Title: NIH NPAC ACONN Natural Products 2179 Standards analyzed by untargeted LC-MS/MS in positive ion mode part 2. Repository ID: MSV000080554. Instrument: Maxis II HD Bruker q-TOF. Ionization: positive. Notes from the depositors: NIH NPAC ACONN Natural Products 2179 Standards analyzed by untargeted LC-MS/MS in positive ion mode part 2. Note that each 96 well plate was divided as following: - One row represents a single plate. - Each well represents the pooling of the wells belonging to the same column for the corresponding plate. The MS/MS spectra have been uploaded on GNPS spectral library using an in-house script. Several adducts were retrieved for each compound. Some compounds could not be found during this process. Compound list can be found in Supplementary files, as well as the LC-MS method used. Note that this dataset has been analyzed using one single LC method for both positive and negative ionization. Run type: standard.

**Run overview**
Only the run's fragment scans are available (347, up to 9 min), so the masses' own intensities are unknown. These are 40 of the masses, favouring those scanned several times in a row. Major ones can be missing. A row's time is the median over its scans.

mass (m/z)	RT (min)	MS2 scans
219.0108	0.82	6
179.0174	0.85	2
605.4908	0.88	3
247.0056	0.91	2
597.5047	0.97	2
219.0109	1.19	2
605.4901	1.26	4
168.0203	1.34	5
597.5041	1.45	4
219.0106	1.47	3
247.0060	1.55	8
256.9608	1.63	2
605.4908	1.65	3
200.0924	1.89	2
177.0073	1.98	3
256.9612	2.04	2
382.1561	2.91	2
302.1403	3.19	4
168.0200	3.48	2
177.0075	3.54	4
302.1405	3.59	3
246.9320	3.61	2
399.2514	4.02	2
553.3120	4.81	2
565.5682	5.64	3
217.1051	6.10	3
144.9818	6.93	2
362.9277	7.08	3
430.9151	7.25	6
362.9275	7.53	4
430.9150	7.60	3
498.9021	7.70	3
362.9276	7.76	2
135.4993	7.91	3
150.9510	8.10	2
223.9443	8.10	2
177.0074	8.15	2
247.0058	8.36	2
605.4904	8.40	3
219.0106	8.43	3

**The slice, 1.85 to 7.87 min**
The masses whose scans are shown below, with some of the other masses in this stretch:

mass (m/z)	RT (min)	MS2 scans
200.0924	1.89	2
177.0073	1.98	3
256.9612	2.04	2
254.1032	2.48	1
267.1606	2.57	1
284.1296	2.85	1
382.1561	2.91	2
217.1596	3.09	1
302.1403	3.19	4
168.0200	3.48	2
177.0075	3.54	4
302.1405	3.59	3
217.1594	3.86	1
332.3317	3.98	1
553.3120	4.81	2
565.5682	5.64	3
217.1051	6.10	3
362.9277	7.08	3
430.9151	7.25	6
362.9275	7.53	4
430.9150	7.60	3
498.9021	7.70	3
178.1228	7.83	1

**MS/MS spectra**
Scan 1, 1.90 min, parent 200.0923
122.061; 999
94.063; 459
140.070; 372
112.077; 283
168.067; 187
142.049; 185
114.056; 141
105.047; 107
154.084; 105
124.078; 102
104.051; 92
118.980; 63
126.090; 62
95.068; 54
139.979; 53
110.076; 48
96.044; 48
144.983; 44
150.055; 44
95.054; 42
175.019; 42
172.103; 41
The ion is C9H14NO4+. Confidence 0.97.

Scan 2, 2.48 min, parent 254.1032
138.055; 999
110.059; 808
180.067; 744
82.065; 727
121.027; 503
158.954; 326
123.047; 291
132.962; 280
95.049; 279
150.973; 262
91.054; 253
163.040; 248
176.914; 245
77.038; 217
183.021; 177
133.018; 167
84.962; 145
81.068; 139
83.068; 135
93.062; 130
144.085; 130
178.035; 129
The ion is C12H16NO5+. Confidence 0.92.

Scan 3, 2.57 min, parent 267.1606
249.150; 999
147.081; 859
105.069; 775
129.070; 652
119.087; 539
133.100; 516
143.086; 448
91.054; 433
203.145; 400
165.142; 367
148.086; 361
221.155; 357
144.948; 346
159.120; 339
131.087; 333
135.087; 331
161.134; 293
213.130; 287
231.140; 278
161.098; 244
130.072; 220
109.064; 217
The ion is C15H23O4+. Confidence 0.99. Likely class: Prenol lipids.

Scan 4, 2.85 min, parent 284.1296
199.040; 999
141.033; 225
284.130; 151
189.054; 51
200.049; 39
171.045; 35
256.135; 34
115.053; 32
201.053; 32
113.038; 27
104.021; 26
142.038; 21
The ion is C17H18NO3+. Confidence 0.98. Likely class: Benzodioxoles.

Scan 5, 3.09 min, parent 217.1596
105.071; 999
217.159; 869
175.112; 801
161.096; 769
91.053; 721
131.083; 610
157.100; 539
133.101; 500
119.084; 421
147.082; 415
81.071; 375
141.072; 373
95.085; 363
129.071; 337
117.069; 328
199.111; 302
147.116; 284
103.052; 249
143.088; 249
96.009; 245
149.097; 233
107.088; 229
The ion is C15H21O+. Confidence 1.00.

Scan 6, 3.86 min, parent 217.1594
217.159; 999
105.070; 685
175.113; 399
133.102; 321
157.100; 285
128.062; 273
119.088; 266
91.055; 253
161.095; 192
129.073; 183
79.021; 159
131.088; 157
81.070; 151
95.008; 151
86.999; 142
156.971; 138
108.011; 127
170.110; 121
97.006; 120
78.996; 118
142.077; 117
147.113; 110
The ion is C15H21O+. Confidence 0.96.
Structure candidates for C15H22O2 [M+H-H2O]+, most likely first:
  0.21 Procurcumenol, CC1=CC(=O)C(=C(C)C)CC2C1CCC2(C)O
  0.79 none of these

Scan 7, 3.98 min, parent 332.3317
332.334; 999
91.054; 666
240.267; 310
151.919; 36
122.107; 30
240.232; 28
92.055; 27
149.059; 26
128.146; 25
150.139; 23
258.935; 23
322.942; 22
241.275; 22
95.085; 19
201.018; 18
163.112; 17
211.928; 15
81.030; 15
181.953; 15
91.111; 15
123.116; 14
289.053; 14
Benzyl-dimethyl-tetradecylammonium, CCCCCCCCCCCCCC[N+](C)(C)Cc1ccccc1 or a close isomer (C23H42N, [M]+). Confidence 0.93. Likely class: Benzene and substituted derivatives.

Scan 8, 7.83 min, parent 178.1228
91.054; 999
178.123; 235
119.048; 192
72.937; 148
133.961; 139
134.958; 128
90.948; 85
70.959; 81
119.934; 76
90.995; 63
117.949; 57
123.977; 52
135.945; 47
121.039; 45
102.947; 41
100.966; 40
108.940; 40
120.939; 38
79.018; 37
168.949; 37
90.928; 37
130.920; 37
The ion is C11H16NO+. Confidence 0.96.

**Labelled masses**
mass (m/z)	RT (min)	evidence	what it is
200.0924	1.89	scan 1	C9H14NO4+
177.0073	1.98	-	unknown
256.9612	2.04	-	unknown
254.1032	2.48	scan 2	C12H16NO5+
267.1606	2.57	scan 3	C15H23O4+
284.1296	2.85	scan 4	C17H18NO3+
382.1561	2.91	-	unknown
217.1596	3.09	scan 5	C15H21O+
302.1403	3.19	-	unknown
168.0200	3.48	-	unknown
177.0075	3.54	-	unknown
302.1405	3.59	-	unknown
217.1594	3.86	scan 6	C15H21O+
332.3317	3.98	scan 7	Benzyl-dimethyl-tetradecylammonium or an isomer, C23H42N [M]+, usually a lab contaminant
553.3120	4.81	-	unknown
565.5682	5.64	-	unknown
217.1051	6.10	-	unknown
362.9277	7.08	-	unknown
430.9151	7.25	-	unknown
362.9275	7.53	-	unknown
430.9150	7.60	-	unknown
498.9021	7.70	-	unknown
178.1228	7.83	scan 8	C11H16NO+